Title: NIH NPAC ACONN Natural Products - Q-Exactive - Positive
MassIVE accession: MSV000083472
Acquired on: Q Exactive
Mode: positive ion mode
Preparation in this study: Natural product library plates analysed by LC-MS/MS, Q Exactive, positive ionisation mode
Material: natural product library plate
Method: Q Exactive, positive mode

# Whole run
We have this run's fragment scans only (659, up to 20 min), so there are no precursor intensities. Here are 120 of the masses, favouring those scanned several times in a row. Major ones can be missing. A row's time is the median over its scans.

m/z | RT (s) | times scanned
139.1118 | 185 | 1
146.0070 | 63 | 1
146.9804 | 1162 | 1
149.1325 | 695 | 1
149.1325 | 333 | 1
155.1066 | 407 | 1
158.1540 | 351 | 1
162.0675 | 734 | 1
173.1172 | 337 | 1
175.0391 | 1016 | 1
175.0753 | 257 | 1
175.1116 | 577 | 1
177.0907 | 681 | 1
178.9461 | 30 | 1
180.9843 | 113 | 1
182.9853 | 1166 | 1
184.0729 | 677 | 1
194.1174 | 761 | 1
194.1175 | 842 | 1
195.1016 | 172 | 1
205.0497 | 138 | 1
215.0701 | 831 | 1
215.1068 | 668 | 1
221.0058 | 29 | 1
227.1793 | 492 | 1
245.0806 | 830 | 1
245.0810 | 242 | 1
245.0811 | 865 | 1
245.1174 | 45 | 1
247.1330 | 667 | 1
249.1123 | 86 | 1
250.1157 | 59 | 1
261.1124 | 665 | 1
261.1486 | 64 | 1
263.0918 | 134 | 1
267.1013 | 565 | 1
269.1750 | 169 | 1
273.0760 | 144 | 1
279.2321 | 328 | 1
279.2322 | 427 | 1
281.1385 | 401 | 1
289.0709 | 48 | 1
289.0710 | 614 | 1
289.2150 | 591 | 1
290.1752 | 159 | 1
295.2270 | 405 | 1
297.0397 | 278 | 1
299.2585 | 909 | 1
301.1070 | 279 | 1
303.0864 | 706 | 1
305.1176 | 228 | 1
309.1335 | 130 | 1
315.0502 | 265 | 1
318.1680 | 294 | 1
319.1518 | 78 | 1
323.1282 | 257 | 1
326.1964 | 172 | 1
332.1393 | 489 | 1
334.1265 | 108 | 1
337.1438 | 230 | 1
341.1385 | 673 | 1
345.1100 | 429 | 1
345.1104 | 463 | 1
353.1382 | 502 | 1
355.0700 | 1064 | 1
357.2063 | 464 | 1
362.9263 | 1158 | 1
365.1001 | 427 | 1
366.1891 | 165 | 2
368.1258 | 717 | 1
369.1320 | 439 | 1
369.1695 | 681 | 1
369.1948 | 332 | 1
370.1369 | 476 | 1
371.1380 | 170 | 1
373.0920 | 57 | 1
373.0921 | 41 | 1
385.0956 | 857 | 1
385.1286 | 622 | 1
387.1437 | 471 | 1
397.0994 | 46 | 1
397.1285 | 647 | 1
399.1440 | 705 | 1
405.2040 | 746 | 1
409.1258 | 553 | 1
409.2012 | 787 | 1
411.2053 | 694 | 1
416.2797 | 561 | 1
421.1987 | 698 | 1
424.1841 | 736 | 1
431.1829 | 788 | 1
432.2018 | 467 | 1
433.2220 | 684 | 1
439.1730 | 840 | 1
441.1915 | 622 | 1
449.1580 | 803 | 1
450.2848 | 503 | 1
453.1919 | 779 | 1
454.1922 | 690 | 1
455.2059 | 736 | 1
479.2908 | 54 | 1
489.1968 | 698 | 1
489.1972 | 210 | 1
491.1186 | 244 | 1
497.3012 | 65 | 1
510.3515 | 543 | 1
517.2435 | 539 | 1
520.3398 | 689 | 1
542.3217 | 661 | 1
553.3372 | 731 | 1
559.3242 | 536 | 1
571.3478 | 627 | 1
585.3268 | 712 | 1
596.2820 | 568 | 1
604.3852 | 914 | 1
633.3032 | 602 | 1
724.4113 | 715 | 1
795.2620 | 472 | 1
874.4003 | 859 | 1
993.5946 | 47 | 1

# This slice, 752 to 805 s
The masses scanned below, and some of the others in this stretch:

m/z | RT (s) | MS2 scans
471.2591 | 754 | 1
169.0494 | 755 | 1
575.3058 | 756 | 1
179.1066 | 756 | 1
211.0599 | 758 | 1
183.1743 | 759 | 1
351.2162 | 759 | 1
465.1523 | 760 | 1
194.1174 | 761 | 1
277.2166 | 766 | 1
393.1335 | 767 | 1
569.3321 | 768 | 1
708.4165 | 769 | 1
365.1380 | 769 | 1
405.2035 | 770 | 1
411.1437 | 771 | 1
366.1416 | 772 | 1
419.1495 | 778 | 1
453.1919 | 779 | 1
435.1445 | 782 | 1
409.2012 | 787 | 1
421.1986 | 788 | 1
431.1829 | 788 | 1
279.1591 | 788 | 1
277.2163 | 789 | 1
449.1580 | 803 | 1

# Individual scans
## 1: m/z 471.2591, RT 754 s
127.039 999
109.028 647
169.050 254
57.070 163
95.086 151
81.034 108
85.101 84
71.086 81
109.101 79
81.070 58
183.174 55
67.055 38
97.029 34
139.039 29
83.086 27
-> Tentative composition C24H39O9+.
Peak formulas, by exact mass: 57.070 C4H9+ | 71.086 C5H11+ | 81.034 C5H5O+ | 81.070 C6H9+ | 85.101 C6H13+ | 95.086 C7H11+ | 109.028 C6H5O2+ | 109.101 C8H13+ | 127.039 C6H7O3+ | 169.050 C8H9O4+ | 183.174 C12H23O+

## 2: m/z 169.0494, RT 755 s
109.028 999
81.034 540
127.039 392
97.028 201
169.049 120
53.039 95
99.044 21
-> Ion formula C8H9O4+; adduct and structure open.
Peak formulas, by exact mass: 53.039 C4H5+ (loss of C4H4O4) | 81.034 C5H5O+ (loss of C3H4O3) | 97.028 C5H5O2+ (loss of C3H4O2) | 109.028 C6H5O2+ (loss of C2H4O2) | 127.039 C6H7O3+ (loss of C2H2O) | 169.049 C8H9O4+ (precursor)

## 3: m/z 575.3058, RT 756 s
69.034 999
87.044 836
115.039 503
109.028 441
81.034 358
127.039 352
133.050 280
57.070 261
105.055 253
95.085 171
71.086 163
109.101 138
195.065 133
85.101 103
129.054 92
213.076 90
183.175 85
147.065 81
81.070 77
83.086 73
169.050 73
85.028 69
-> Tentative composition C28H47O12+.
Peak formulas, by exact mass: 57.070 C4H9+ | 69.034 C4H5O+ | 71.086 C5H11+ | 81.034 C5H5O+ | 81.070 C6H9+ | 83.086 C6H11+ | 85.028 C4H5O2+ | 85.101 C6H13+ | 87.044 C4H7O2+ | 95.085 C7H11+ | 105.055 C4H9O3+ | 109.028 C6H5O2+ | 109.101 C8H13+ | 115.039 C5H7O3+ | 127.039 C6H7O3+ | 129.054 C6H9O3+ | 133.050 C5H9O4+ | 147.065 C6H11O4+ | 169.050 C8H9O4+ | 183.175 C12H23O+ | 195.065 C10H11O4+ | 213.076 C10H13O5+

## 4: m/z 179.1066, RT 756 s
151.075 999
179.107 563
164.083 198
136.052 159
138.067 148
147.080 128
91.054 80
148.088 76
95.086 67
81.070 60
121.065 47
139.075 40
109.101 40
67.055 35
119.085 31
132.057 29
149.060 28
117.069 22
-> Ion formula C11H15O2+; adduct and structure open.
Peak formulas, by exact mass: 81.070 C6H9+ (loss of C5H6O2) | 91.054 C7H7+ (loss of C4H8O2) | 95.086 C7H11+ (loss of C4H4O2) | 121.065 C8H9O+ (loss of C3H6O) | 136.052 C8H8O2+• | 138.067 C8H10O2+• | 147.080 C10H11O+ (loss of CH4O) | 151.075 C9H11O2+ (loss of C2H4) | 164.083 C10H12O2+• | 179.107 C11H15O2+ (precursor)

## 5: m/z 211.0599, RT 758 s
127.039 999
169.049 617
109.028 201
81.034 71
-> Likely formula C10H10O5 ([M+H]+, ion C10H11O5+).
Chance of each structure for C10H10O5 [M+H]+: (2-acetyloxyoxepin-3-yl) acetate, CC(=O)OC1=C(OC(C)=O)OC=CC=C1: 6% | CC(=O)OC1=C(OC(C)=O)C2C=CC1O2: 4% | other: 90%
Peak formulas, by exact mass: 81.034 C5H5O+ (loss of C5H6O4) | 109.028 C6H5O2+ (loss of C4H6O3) | 127.039 C6H7O3+ (loss of C4H4O2) | 169.049 C8H9O4+ (loss of C2H2O)

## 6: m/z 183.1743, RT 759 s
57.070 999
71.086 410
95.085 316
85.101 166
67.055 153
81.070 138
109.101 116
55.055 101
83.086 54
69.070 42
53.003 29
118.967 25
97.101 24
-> [M+H-H2O]+ of C12H24O2; probably Dodecanoic acid, CCCCCCCCCCCC(=O)O or a near isomer. Likely class: Fatty Acyls.
Peak formulas, by exact mass: 55.055 C4H7+ (loss of C8H16O) | 57.070 C4H9+ (loss of C8H14O) | 67.055 C5H7+ (loss of C7H16O) | 69.070 C5H9+ (loss of C7H14O) | 71.086 C5H11+ (loss of C7H12O) | 81.070 C6H9+ (loss of C6H14O) | 83.086 C6H11+ (loss of C6H12O) | 85.101 C6H13+ (loss of C6H10O) | 95.085 C7H11+ (loss of C5H12O) | 109.101 C8H13+ (loss of C4H10O)

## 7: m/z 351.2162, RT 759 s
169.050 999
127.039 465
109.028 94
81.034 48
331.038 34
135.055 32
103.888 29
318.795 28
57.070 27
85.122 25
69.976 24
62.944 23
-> Ion formula C20H31O5+; adduct and structure open.
Peak formulas, by exact mass: 81.034 C5H5O+ | 109.028 C6H5O2+ | 127.039 C6H7O3+ | 169.050 C8H9O4+ (loss of C12H22O)

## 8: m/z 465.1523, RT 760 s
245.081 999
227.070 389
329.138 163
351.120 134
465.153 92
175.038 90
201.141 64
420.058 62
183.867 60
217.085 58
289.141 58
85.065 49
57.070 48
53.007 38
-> Tentative composition C24H26NaO8+. Likely class: Coumarins and derivatives.
Peak formulas, by exact mass: 57.070 C4H9+ | 85.065 C5H9O+ | 175.038 C10H7O3+ | 217.085 C13H13O3+ | 227.070 C14H11O3+ | 245.081 C14H13O4+ | 329.138 C19H21O5+ (loss of C5H5NaO3) | 351.120 C19H20NaO5+ (loss of C5H6O3) | 465.153 C24H26NaO8+ (precursor)

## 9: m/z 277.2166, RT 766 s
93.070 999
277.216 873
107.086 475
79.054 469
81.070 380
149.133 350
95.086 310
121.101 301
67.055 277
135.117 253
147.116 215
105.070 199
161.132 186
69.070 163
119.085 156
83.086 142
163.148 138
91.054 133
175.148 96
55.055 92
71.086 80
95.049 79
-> Ion formula C18H29O2+; adduct and structure open.
Peak formulas, by exact mass: 55.055 C4H7+ | 67.055 C5H7+ | 69.070 C5H9+ | 71.086 C5H11+ | 79.054 C6H7+ (loss of C12H22O2) | 81.070 C6H9+ (loss of C12H20O2) | 83.086 C6H11+ (loss of C12H18O2) | 91.054 C7H7+ (loss of C11H22O2) | 93.070 C7H9+ (loss of C11H20O2) | 95.049 C6H7O+ (loss of C12H22O) | 95.086 C7H11+ (loss of C11H18O2) | 105.070 C8H9+ (loss of C10H20O2) | 107.086 C8H11+ (loss of C10H18O2) | 119.085 C9H11+ (loss of C9H18O2) | 121.101 C9H13+ (loss of C9H16O2) | 135.117 C10H15+ (loss of C8H14O2) | 147.116 C11H15+ (loss of C7H14O2) | 149.133 C11H17+ (loss of C7H12O2) | 161.132 C12H17+ (loss of C6H12O2) | 163.148 C12H19+ (loss of C6H10O2) | 175.148 C13H19+ (loss of C5H10O2) | 277.216 C18H29O2+ (precursor)

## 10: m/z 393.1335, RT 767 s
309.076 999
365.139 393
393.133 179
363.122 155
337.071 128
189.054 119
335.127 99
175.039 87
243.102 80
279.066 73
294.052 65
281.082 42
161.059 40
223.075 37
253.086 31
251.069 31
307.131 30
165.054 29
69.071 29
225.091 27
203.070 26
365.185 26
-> [M+H-H2O]+ of Usararotenoid C (C23H22O7); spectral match. COc1ccc2c(c1CC=C(C)C)OC1COc3cc4c(cc3C1(O)C2=O)OCO4. (Phenylpropanoids and polyketides > Isoflavonoids).
Peak formulas, by exact mass: 69.071 C5H9+ (piece *CC=C(C)C) | 161.059 C10H9O2+ | 165.054 C9H9O3+ | 175.039 C10H7O3+ | 189.054 C11H9O3+ | 203.070 C12H11O3+ (loss of C11H10O3) | 223.075 C15H11O2+ (loss of C8H10O4) | 225.091 C15H13O2+ (loss of C8H8O4) | 243.102 C15H15O3+ (loss of C8H6O3) | 253.086 C16H13O3+ (loss of C7H8O3) | 279.066 C17H11O4+ (loss of C6H10O2) | 309.076 C18H13O5+ (loss of C5H8O) | 335.127 C21H19O4+ (loss of C2H2O2) | 337.071 C19H13O6+ (loss of C4H8) | 363.122 C22H19O5+ (loss of CH2O) | 365.139 C22H21O5+ (loss of CO) | 393.133 C23H21O6+ (precursor)

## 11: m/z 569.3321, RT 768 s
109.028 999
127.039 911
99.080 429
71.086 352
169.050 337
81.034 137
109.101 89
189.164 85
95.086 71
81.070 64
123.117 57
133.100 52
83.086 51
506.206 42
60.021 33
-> Tentative composition C30H49O10+.
Peak formulas, by exact mass: 71.086 C5H11+ | 81.034 C5H5O+ | 81.070 C6H9+ | 83.086 C6H11+ | 95.086 C7H11+ | 99.080 C6H11O+ | 109.028 C6H5O2+ | 109.101 C8H13+ | 123.117 C9H15+ | 127.039 C6H7O3+ | 133.100 C10H13+ | 169.050 C8H9O4+ | 189.164 C14H21+

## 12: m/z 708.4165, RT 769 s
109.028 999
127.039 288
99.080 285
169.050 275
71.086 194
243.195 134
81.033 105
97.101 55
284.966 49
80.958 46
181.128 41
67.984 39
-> Formula candidates: C34H62NO14+, score 0.66. Top candidate: [M+NH4]+ of C34H58O14. Assuming C34H62NO14+: assigned product ions: 243.195 C14H27O3+, 169.050 C8H9O4+, 127.039 C6H7O3+, 109.028 C6H5O2+, 99.080 C6H11O+, 97.101 C7H13+, 81.033 C5H5O+, 71.086 C5H11+. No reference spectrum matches.

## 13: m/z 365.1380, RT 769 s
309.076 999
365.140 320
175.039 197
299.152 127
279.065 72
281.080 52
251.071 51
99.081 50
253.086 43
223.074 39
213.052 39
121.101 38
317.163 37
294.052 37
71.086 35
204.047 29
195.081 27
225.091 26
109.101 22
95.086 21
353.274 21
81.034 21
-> Likely formula C22H20O5 ([M+H]+, ion C22H21O5+).
Chance of each structure for C22H20O5 [M+H]+: COc1c(CC=C(C)C)c(O)cc2oc(=O)c3c(c12)Cc1cc(O)ccc1-3: 20% | CC(C)=CCc1c(O)cc2oc(C=Cc3ccc(O)cc3)cc(=O)c2c1O: 8% | CC(C)=CCc1c(O)cc(O)c2c(=O)cc(C=Cc3ccc(O)cc3)oc12: 6% | other: 66%
Peak formulas, by exact mass: 99.081 C6H11O+ | 175.039 C10H7O3+ (loss of C12H14O2) | 251.071 C16H11O3+ (loss of C6H10O2) | 253.086 C16H13O3+ (loss of C6H8O2) | 279.065 C17H11O4+ (loss of C5H10O) | 281.080 C17H13O4+ (loss of C5H8O) | 309.076 C18H13O5+ (loss of C4H8) | 365.140 C22H21O5+ (precursor)

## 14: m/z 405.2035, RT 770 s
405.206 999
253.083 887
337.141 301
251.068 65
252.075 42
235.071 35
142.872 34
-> Tentative composition C24H30NaO4+.
Peak formulas, by exact mass: 251.068 C14H12NaO3+ (loss of C10H18O) | 253.083 C14H14NaO3+ (loss of C10H16O) | 337.141 C19H22NaO4+ (loss of C5H8) | 405.206 C24H30NaO4+ (precursor)

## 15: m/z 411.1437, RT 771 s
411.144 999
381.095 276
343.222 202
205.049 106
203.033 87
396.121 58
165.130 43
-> Likely formula C23H22O7 ([M+H]+, ion C23H23O7+).

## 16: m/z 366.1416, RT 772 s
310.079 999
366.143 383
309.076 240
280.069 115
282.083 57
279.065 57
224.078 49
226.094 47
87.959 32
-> Tentative composition C22H21O5+. What was isolated is the M+1 isotope of that ion.

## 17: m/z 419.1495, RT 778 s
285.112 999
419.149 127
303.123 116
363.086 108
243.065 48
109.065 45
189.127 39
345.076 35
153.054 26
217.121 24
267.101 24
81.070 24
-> Ion formula C25H23O6+; adduct and structure open.
Peak formulas, by exact mass: 109.065 C7H9O+ | 243.065 C14H11O4+ (loss of C11H12O2) | 285.112 C17H17O4+ (loss of C8H6O2) | 303.123 C17H19O5+ (loss of C8H4O) | 363.086 C21H15O6+ (loss of C4H8) | 419.149 C25H23O6+ (precursor)

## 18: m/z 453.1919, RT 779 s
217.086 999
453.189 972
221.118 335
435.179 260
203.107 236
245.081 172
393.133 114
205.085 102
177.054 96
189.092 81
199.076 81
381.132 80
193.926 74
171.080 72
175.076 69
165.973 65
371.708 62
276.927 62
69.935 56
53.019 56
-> Level 4: C26H29O7+.
Peak formulas, by exact mass: 171.080 C12H11O+ | 175.076 C11H11O2+ | 177.054 C10H9O3+ | 189.092 C12H13O2+ | 199.076 C13H11O2+ | 203.107 C13H15O2+ | 217.086 C13H13O3+ | 221.118 C13H17O3+ | 245.081 C14H13O4+ | 381.132 C22H21O6+ (loss of C4H8O) | 393.133 C23H21O6+ (loss of C3H8O) | 435.179 C26H27O6+ (loss of H2O) | 453.189 C26H29O7+ (precursor)

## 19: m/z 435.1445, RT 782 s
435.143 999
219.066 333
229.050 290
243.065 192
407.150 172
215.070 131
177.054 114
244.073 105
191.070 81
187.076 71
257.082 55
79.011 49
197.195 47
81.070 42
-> Tentative composition C25H23O7+.
Peak formulas, by exact mass: 81.070 C6H9+ | 177.054 C10H9O3+ | 187.076 C12H11O2+ | 191.070 C11H11O3+ | 215.070 C13H11O3+ | 219.066 C12H11O4+ | 229.050 C13H9O4+ | 243.065 C14H11O4+ (loss of C11H12O3) | 244.073 C14H12O4+• | 257.082 C15H13O4+ (loss of C10H10O3) | 407.150 C24H23O6+ (loss of CO) | 435.143 C25H23O7+ (precursor)

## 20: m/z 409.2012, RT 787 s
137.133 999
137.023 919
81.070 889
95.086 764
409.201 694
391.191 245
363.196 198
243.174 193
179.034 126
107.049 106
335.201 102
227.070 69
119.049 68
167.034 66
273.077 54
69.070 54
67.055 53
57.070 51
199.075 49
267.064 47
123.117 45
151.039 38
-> Ion formula C25H29O5+; adduct and structure open.
Peak formulas, by exact mass: 57.070 C4H9+ | 67.055 C5H7+ | 69.070 C5H9+ | 81.070 C6H9+ | 95.086 C7H11+ | 107.049 C7H7O+ | 119.049 C8H7O+ | 123.117 C9H15+ | 137.023 C7H5O3+ | 137.133 C10H17+ | 167.034 C8H7O4+ | 179.034 C9H7O4+ | 199.075 C13H11O2+ | 227.070 C14H11O3+ (loss of C11H18O2) | 243.174 C17H23O+ (loss of C8H6O4) | 273.077 C15H13O5+ (loss of C10H16) | 335.201 C23H27O2+ (loss of C2H2O3) | 363.196 C24H27O3+ (loss of CH2O2) | 391.191 C25H27O4+ (loss of H2O) | 409.201 C25H29O5+ (precursor)

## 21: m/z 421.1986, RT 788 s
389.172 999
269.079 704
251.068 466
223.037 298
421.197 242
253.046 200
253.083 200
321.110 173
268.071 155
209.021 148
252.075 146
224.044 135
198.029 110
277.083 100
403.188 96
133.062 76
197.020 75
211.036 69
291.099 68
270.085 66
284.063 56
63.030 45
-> Tentative composition C24H30NaO5+.
Peak formulas, by exact mass: 133.062 C7H10NaO+ | 197.020 C10H6NaO3+ | 198.029 C10H7NaO3+• | 209.021 C11H6NaO3+ | 211.036 C11H8NaO3+ | 223.037 C12H8NaO3+ (loss of C12H22O2) | 224.044 C12H9NaO3+• | 251.068 C14H12NaO3+ (loss of C10H18O2) | 252.075 C14H13NaO3+• | 253.083 C14H14NaO3+ (loss of C10H16O2) | 268.071 C14H13NaO4+• | 269.079 C14H14NaO4+ (loss of C10H16O) | 277.083 C16H14NaO3+ (loss of C8H16O2) | 291.099 C17H16NaO3+ (loss of C7H14O2) | 321.110 C18H18NaO4+ (loss of C6H12O) | 389.172 C23H26NaO4+ (loss of CH4O) | 403.188 C24H28NaO4+ (loss of H2O) | 421.197 C24H30NaO5+ (precursor)

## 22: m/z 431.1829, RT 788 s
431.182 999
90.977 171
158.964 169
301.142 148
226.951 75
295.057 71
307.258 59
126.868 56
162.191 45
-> Ion formula C25H28NaO5+; adduct and structure open. Another ion of the same compound would help confirm this.

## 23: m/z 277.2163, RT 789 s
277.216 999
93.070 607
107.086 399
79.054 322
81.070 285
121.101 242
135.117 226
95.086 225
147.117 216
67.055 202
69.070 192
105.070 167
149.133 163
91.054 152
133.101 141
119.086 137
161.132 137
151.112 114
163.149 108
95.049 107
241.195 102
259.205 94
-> Ion formula C18H29O2+; adduct and structure open.
Peak formulas, by exact mass: 67.055 C5H7+ | 69.070 C5H9+ | 79.054 C6H7+ (loss of C12H22O2) | 81.070 C6H9+ (loss of C12H20O2) | 91.054 C7H7+ (loss of C11H22O2) | 93.070 C7H9+ (loss of C11H20O2) | 95.049 C6H7O+ (loss of C12H22O) | 95.086 C7H11+ (loss of C11H18O2) | 105.070 C8H9+ (loss of C10H20O2) | 107.086 C8H11+ (loss of C10H18O2) | 119.086 C9H11+ (loss of C9H18O2) | 121.101 C9H13+ (loss of C9H16O2) | 133.101 C10H13+ (loss of C8H16O2) | 135.117 C10H15+ (loss of C8H14O2) | 147.117 C11H15+ (loss of C7H14O2) | 149.133 C11H17+ (loss of C7H12O2) | 151.112 C10H15O+ (loss of C8H14O) | 161.132 C12H17+ (loss of C6H12O2) | 163.149 C12H19+ (loss of C6H10O2) | 241.195 C18H25+ (loss of 2 H2O) | 259.205 C18H27O+ (loss of H2O) | 277.216 C18H29O2+ (precursor)

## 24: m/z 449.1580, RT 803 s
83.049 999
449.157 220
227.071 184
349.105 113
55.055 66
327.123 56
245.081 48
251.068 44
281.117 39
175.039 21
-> Likely formula C24H26O7 ([M+Na]+, ion C24H26NaO7+). Likely class: Coumarins and derivatives.
Chance of each structure for C24H26O7 [M+Na]+: CC=C(C)C(=O)OC1c2c(ccc3ccc(=O)oc23)OC(C)(C)C1OC(=O)C(C)=CC: 17% | CC(C)=CC(=O)OC1c2c(ccc3ccc(=O)oc23)OC(C)(C)C1OC(=O)C=C(C)C: 13% | Calipteryxin, CC=C(C)C(=O)OC1C(OC(=O)C=C(C)C)c2c(ccc3ccc(=O)oc23)OC1(C)C: 10% | Decursidin, CC(C)=CC(=O)OC1c2cc3ccc(=O)oc3cc2OC(C)(C)C1OC(=O)C=C(C)C: 4% | CCC=CC(=O)OC1c2c(ccc3ccc(=O)oc23)OC(C)(C)C1OC(=O)C=CCC: 4% | other: 52%
Peak formulas, by exact mass: 55.055 C4H7+ | 83.049 C5H7O+ | 227.071 C14H11O3+ | 245.081 C14H13O4+ | 251.068 C14H12NaO3+ (loss of C10H14O4) | 327.123 C19H19O5+ (loss of C5H7NaO2) | 349.105 C19H18NaO5+ (loss of C5H8O2) | 449.157 C24H26NaO7+ (precursor)

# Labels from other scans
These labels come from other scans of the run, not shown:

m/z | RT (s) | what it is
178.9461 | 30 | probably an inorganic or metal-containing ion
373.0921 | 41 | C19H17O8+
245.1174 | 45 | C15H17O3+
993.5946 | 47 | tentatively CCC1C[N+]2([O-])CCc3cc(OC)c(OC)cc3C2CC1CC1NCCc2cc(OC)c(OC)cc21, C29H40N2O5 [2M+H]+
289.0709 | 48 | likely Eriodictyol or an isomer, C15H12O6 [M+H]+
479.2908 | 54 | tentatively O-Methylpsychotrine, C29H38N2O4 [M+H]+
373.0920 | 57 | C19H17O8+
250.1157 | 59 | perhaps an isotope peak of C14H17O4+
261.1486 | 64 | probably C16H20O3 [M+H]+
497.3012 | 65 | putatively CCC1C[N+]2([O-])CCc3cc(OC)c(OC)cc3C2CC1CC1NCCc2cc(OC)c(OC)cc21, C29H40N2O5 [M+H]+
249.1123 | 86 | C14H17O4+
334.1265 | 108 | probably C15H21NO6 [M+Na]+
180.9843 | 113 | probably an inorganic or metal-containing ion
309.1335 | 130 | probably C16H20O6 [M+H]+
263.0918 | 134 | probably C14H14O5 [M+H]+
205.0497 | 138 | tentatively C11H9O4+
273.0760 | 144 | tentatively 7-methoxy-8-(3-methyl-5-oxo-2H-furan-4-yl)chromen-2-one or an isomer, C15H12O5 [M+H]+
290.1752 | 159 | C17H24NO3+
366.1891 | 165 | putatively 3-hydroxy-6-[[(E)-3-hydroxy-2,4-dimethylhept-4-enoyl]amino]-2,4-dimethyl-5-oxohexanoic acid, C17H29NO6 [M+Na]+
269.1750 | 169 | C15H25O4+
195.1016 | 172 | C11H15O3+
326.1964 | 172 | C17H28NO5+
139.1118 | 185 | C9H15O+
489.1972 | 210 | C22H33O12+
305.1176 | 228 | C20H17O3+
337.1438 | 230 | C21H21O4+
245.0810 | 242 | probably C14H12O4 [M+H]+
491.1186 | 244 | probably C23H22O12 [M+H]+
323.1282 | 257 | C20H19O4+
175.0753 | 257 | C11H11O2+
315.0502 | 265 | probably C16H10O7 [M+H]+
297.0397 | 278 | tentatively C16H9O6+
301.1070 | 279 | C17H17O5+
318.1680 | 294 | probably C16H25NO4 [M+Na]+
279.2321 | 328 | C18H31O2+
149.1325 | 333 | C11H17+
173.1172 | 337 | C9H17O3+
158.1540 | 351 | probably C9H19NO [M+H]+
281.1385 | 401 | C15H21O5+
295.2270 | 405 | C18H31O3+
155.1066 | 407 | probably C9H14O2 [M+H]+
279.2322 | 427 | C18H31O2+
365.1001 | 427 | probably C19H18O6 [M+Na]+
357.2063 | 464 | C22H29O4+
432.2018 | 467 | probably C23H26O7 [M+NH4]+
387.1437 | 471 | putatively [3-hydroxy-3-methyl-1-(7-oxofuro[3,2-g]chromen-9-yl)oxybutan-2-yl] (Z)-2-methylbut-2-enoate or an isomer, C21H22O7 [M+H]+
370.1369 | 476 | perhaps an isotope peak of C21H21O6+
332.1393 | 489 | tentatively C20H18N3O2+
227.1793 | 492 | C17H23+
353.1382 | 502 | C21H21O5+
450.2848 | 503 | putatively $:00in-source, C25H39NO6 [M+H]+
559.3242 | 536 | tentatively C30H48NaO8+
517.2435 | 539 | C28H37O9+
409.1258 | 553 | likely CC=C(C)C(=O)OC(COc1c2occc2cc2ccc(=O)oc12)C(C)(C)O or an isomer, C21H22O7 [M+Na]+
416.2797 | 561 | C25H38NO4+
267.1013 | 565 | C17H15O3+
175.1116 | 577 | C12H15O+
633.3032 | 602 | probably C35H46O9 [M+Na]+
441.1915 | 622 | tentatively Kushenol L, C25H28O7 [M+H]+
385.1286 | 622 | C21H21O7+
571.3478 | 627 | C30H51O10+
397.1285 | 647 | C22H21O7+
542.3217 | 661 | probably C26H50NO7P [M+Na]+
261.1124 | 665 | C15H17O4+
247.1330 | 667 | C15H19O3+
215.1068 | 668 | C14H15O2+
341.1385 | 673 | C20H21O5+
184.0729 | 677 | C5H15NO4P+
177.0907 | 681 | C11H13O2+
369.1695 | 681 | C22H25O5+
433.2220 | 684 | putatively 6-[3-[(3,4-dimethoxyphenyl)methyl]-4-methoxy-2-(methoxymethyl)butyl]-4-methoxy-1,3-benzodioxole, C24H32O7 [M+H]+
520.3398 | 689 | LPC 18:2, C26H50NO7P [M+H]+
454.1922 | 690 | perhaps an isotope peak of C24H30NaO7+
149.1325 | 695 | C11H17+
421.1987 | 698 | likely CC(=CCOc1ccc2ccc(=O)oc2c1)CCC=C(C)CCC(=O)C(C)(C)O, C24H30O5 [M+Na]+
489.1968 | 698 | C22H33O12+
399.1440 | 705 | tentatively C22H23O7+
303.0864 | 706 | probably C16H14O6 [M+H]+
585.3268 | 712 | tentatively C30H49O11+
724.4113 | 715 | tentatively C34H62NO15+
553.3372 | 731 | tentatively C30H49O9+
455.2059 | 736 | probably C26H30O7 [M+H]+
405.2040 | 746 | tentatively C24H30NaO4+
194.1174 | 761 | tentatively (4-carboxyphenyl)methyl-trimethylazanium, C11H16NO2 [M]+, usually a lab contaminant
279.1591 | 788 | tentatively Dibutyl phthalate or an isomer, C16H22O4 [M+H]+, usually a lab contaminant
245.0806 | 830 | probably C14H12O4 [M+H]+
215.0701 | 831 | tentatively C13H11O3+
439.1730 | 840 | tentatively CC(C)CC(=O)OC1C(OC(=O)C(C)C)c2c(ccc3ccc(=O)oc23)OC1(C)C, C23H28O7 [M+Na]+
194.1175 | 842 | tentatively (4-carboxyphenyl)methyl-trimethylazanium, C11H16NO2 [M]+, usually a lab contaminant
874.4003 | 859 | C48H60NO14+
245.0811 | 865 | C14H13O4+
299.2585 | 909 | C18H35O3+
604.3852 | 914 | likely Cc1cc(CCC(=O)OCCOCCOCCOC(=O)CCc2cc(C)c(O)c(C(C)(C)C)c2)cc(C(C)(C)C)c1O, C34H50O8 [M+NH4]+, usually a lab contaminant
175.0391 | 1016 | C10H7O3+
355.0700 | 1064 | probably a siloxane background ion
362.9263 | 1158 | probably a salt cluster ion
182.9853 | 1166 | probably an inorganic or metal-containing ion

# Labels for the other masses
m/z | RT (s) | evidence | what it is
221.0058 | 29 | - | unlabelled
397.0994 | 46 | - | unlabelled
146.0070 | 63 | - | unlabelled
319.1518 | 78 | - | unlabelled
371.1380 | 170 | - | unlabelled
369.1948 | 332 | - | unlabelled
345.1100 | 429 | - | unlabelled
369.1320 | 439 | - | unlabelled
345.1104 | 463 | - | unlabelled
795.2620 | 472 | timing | probably [2M+Na]+ of the molecule that gives 387.1437 (C21H22O7)
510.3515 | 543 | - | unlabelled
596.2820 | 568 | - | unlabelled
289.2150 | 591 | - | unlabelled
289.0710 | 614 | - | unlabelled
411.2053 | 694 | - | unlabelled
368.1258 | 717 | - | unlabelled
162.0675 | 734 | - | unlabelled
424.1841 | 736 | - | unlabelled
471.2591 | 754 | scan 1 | tentatively C24H39O9+
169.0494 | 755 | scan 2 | C8H9O4+
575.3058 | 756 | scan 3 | tentatively C28H47O12+
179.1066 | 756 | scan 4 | C11H15O2+
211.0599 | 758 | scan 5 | probably C10H10O5 [M+H]+
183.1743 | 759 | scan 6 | likely Dodecanoic acid or an isomer, C12H24O2 [M+H-H2O]+
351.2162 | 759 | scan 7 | C20H31O5+
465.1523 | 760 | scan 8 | tentatively C24H26NaO8+
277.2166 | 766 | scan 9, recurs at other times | C18H29O2+ (perhaps background, or a peak's tail)
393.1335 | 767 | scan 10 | putatively Usararotenoid C, C23H22O7 [M+H-H2O]+
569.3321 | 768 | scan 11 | tentatively C30H49O10+
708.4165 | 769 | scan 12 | unlabelled
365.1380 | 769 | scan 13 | probably C22H20O5 [M+H]+
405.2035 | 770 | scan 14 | tentatively C24H30NaO4+
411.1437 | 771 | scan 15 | probably C23H22O7 [M+H]+
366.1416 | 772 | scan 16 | perhaps an isotope peak of C22H21O5+
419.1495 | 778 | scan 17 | C25H23O6+
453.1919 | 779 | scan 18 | C26H29O7+
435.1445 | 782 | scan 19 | tentatively C25H23O7+
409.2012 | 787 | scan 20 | C25H29O5+
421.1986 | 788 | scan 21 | tentatively C24H30NaO5+
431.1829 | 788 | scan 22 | probably C25H28NaO5+
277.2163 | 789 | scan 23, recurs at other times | C18H29O2+ (perhaps background, or a peak's tail)
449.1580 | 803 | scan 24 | probably C24H26O7 [M+Na]+
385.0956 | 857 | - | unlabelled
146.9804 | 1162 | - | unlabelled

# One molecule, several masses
- At 471 s, 2 masses probably come from one molecule, putatively [3-hydroxy-3-methyl-1-(7-oxofuro[3,2-g]chromen-9-yl)oxybutan-2-yl] (Z)-2-methylbut-2-enoate or an isomer (C21H22O7): 387.1437 [M+H]+ and 795.2620 [2M+Na]+.